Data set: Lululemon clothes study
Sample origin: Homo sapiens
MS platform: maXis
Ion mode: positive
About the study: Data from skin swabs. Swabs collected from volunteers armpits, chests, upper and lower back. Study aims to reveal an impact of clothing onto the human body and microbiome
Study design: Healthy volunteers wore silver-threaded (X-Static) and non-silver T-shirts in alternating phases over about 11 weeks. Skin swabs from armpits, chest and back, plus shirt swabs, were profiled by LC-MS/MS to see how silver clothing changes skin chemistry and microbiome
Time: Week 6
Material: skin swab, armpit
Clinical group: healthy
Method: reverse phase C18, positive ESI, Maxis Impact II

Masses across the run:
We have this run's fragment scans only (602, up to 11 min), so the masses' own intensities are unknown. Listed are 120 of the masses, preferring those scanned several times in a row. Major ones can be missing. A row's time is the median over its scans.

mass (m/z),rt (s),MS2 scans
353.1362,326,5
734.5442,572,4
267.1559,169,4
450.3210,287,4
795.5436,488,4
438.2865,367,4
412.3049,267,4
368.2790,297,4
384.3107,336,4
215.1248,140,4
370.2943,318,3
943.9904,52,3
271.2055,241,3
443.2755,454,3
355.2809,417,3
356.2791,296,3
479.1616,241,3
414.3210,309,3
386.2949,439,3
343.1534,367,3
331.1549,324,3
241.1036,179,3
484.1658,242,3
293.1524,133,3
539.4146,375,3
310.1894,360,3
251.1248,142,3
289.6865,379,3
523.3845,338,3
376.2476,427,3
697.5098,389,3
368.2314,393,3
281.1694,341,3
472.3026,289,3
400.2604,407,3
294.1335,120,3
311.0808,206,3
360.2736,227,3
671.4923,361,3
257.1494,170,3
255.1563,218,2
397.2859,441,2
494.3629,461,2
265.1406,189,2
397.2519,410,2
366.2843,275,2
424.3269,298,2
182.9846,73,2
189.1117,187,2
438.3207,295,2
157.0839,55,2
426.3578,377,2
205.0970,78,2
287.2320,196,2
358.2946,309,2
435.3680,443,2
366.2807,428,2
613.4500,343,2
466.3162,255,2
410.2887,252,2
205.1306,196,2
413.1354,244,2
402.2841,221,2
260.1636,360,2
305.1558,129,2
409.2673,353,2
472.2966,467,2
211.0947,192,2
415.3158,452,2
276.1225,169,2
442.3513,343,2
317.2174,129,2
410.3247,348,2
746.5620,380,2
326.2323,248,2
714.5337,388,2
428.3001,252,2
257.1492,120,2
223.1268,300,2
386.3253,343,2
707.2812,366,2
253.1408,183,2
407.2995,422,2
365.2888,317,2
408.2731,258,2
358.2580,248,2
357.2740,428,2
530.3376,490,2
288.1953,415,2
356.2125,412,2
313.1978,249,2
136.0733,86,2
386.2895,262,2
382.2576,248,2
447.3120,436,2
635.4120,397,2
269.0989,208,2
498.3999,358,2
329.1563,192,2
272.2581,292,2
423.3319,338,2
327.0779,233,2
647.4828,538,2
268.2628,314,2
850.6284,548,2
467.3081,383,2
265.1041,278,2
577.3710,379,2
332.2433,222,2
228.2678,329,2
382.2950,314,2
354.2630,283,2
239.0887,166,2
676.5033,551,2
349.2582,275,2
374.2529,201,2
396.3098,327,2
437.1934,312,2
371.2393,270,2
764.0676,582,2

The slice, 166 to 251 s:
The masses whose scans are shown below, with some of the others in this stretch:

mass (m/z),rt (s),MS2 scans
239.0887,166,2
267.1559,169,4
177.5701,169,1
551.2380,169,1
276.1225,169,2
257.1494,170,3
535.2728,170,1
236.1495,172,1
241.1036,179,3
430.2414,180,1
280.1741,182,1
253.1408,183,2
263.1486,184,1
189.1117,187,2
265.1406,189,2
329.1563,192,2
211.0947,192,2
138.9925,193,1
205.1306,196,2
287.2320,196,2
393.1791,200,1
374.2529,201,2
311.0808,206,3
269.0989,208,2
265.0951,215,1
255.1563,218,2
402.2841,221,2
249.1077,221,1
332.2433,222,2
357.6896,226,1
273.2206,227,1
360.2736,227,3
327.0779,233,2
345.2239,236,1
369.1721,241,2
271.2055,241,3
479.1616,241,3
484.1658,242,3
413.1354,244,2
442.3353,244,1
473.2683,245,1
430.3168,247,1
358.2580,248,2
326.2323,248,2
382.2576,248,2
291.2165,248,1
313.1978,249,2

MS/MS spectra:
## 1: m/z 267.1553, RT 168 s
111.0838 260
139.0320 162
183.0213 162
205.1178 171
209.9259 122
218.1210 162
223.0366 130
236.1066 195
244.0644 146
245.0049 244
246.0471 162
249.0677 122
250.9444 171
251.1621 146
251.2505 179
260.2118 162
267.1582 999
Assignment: Best ion formula, uncertain: C13H24NaO4+. A better scan would help confirm this. Much of the strong signal is not assigned to this ion.

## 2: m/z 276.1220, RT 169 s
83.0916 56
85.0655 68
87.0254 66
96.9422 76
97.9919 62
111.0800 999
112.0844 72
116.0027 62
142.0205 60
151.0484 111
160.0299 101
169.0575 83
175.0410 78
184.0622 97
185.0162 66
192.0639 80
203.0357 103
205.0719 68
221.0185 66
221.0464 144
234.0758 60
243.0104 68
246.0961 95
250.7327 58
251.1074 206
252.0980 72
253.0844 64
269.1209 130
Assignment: Tentative formulas, best first: C15H18NO4+ 0.69. Top candidate: [M+H]+ of C15H17NO4. If C15H18NO4+: fragments: 234.0758 C12H12NO4+, 203.0357 C11H7O4+, 192.0639 C10H10NO3+, 184.0622 C8H10NO4+, 111.0800 C7H11O+, 85.0655 C5H9O+.

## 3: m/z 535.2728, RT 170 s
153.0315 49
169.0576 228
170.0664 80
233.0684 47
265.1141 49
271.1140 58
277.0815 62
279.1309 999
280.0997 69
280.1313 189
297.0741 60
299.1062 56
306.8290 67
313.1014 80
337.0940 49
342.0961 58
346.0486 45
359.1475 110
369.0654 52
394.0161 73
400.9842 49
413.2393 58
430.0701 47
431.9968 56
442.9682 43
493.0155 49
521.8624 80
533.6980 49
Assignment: Best ion formula, uncertain: C24H40N4NaO8+. A better scan would help confirm this.
Peak formulas, by exact mass: 153.0315: C9H6NaO+; 170.0664: C4H12NO6+; 297.0741: C12H13N2O7+; 337.0940: C16H17O8+; 342.0961: C13H16N3O8+

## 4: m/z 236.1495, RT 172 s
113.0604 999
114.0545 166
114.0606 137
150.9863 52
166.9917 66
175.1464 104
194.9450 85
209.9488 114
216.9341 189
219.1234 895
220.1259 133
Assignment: Best ion formula, uncertain: C10H22NO5+. A better scan would help confirm this.
Peak formulas, by exact mass: 113.0604: C6H9O2+; 114.0545: C5H8NO2+; 219.1234: C10H19O5+ (loss of NH3)

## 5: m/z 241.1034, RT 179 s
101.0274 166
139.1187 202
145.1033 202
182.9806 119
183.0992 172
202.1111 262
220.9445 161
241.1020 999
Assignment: Best ion formula, uncertain: C10H18NaO5+. Another ion of the same compound would help confirm this.

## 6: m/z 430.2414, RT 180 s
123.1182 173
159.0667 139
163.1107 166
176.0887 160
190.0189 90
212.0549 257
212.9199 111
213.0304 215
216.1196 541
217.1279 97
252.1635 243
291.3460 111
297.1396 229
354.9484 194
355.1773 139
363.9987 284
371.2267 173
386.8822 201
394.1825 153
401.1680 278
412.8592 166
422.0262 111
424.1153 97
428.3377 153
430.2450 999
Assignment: Best ion formula, uncertain: C21H36NO8+. A better scan would help confirm this.

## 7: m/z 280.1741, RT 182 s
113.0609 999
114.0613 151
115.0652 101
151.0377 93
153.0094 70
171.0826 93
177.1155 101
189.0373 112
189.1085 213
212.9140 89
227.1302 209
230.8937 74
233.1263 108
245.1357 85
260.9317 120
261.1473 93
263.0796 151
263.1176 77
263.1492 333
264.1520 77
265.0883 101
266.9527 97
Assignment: Best ion formula, uncertain: C12H26NO6+. A better scan would help confirm this.
Peak formulas, by exact mass: 113.0609: C6H9O2+; 151.0377: C8H7O3+; 227.1302: C12H19O4+ (loss of 2 H2O + NH3); 245.1357: C12H21O5+ (loss of H2O + NH3); 263.1492: C12H23O6+ (loss of NH3)

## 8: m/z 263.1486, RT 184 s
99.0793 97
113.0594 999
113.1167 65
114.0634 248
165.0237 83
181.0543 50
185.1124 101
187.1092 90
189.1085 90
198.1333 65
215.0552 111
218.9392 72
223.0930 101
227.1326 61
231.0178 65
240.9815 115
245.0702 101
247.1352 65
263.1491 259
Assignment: Probably MG 9:1;O2, C12H22O6, as [M+H]+. A better scan would help confirm this.
Peak formulas, by exact mass: 99.0793: C6H11O+; 113.0594: C6H9O2+; 263.1491: precursor

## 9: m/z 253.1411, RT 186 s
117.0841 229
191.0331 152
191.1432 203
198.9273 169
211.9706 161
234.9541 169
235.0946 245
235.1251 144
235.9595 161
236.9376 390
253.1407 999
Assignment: Best ion formula, uncertain: C12H22NaO4+. A better scan would help confirm this.

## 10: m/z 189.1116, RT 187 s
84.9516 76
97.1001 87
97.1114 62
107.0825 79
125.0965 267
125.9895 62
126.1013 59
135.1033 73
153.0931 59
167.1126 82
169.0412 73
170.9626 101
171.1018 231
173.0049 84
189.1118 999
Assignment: Likely formula C9H16O4 ([M+H]+, ion C9H17O4+).

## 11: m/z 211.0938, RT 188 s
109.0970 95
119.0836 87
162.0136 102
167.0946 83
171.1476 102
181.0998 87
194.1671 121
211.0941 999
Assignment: Best ion formula, uncertain: C11H15O4+. A better scan would help confirm this.

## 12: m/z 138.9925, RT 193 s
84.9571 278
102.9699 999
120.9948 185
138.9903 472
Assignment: Reads as inorganic or metal-containing ion.

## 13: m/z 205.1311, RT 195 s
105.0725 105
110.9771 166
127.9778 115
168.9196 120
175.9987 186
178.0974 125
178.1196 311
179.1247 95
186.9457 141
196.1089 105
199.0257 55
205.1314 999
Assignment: Best ion formula, uncertain: C10H18N2NaO+. A better scan would help confirm this.

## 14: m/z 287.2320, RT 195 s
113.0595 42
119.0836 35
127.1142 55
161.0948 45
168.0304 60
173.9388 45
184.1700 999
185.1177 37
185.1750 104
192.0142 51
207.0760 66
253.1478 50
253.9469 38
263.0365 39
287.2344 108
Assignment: The ion is C15H31N2O3+. A better scan would help confirm this.
Peak formulas, by exact mass: 113.0595: C6H9O2+; 184.1700: C11H22NO+; 287.2344: precursor
Candidates for C15H30N2O3 [M+H]+, with the chance of each: carboxymethyl-dimethyl-[3-(octanoylamino)propyl]azanium, CCCCCCCC(=O)NCCC[N+](C)(C)CC(=O)[O-] (19%); not listed (81%)

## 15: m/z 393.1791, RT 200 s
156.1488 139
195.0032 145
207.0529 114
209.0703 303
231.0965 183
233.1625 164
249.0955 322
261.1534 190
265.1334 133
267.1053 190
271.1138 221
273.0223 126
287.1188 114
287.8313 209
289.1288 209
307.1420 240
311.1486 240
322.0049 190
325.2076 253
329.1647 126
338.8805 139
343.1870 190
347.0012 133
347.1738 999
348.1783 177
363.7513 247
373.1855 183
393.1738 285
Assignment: Losses from the precursor: CH2O2 to 347.1738, CH2O2 + H2O to 329.1647.

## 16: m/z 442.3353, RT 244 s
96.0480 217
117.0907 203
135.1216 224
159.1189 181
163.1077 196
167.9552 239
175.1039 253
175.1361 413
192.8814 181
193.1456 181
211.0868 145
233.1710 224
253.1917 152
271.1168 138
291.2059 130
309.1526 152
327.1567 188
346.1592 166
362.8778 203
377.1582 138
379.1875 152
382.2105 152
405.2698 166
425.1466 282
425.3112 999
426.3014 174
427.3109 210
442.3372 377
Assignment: The ion is C21H48NO8+. A better scan would help confirm this.

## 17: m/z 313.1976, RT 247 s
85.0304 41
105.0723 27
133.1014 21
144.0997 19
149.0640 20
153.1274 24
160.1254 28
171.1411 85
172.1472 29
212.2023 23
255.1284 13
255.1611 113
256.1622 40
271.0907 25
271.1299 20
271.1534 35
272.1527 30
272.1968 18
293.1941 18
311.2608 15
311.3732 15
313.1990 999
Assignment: The ion is C15H30NaO5+. Another ion of the same compound would help confirm this.

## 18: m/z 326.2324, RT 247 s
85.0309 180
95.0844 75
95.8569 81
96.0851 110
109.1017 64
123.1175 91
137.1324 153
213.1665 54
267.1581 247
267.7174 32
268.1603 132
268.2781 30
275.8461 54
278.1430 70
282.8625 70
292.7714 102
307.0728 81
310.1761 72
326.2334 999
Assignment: Best ion formula, uncertain: C18H32NO4+.

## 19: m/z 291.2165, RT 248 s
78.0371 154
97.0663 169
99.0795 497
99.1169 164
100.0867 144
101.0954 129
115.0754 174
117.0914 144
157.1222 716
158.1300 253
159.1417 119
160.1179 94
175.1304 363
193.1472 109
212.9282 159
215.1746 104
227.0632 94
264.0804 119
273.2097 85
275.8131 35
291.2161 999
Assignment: Likely formula C15H30O5 ([M+H]+, ion C15H31O5+).
Peak formulas, by exact mass: 97.0663: C6H9O+; 99.0795: C6H11O+; 99.1169: C7H15+; 101.0954: C6H13O+; 115.0754: C6H11O2+; 117.0914: C6H13O2+; 157.1222: C9H17O2+; 291.2161: precursor

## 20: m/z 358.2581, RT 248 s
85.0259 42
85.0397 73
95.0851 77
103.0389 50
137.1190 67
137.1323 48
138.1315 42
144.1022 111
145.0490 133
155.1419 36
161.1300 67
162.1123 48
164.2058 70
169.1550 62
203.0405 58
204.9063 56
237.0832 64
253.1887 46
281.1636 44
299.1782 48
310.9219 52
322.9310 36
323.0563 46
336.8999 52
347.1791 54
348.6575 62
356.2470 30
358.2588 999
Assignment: Best ion formula, uncertain: C19H36NO5+. A better scan would help confirm this.

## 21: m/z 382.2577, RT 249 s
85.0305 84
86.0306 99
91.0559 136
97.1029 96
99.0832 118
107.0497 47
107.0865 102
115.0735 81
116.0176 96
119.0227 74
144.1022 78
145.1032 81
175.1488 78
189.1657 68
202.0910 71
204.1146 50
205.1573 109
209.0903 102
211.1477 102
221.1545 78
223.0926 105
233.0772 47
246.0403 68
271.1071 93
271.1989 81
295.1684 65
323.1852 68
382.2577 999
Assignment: Best ion formula, uncertain: C21H36NO5+.

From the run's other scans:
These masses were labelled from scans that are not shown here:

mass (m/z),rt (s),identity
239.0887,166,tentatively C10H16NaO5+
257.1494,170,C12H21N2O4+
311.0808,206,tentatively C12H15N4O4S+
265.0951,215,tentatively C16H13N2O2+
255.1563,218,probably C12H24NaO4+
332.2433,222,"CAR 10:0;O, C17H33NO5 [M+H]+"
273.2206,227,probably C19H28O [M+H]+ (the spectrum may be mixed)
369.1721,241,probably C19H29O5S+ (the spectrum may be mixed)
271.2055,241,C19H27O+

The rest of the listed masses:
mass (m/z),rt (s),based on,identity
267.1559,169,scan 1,tentatively C13H24NaO4+ (the spectrum may be mixed)
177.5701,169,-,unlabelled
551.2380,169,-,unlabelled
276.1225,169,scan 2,unlabelled
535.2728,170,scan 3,tentatively C24H40N4NaO8+
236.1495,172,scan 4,tentatively C10H22NO5+
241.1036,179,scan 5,tentatively C10H18NaO5+
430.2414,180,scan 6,tentatively C21H36NO8+
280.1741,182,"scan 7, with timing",probably [M+NH4]+ of the molecule that gives 263.1486 (likely MG 9:1;O2)
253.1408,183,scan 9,tentatively C12H22NaO4+
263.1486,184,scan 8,"likely MG 9:1;O2, C12H22O6 [M+H]+"
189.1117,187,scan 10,probably C9H16O4 [M+H]+
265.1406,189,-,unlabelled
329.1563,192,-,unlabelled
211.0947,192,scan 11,tentatively C11H15O4+
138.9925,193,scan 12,probably an inorganic or metal-containing ion
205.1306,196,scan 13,tentatively C10H18N2NaO+
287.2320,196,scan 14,probably C15H31N2O3+
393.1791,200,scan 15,unlabelled
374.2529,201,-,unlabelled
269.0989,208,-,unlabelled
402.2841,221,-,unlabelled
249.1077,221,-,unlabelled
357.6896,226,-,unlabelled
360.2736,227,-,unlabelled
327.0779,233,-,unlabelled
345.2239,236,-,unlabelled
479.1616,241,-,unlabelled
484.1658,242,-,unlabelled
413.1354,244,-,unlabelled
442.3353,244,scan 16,probably C21H48NO8+
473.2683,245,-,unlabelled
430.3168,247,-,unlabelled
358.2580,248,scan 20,tentatively C19H36NO5+
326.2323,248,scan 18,tentatively C18H32NO4+
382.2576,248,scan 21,tentatively C21H36NO5+
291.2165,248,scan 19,probably C15H30O5 [M+H]+
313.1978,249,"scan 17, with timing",probably [M+Na]+ of the molecule that gives 291.2165 (C15H30O5)

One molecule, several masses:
- At 184 s, 2 masses probably come from one molecule, likely MG 9:1;O2 (C12H22O6): 263.1486 [M+H]+ and 280.1741 [M+NH4]+.
- At 248 s, 2 masses probably come from one molecule, C15H30O5: 291.2165 [M+H]+ and 313.1978 [M+Na]+.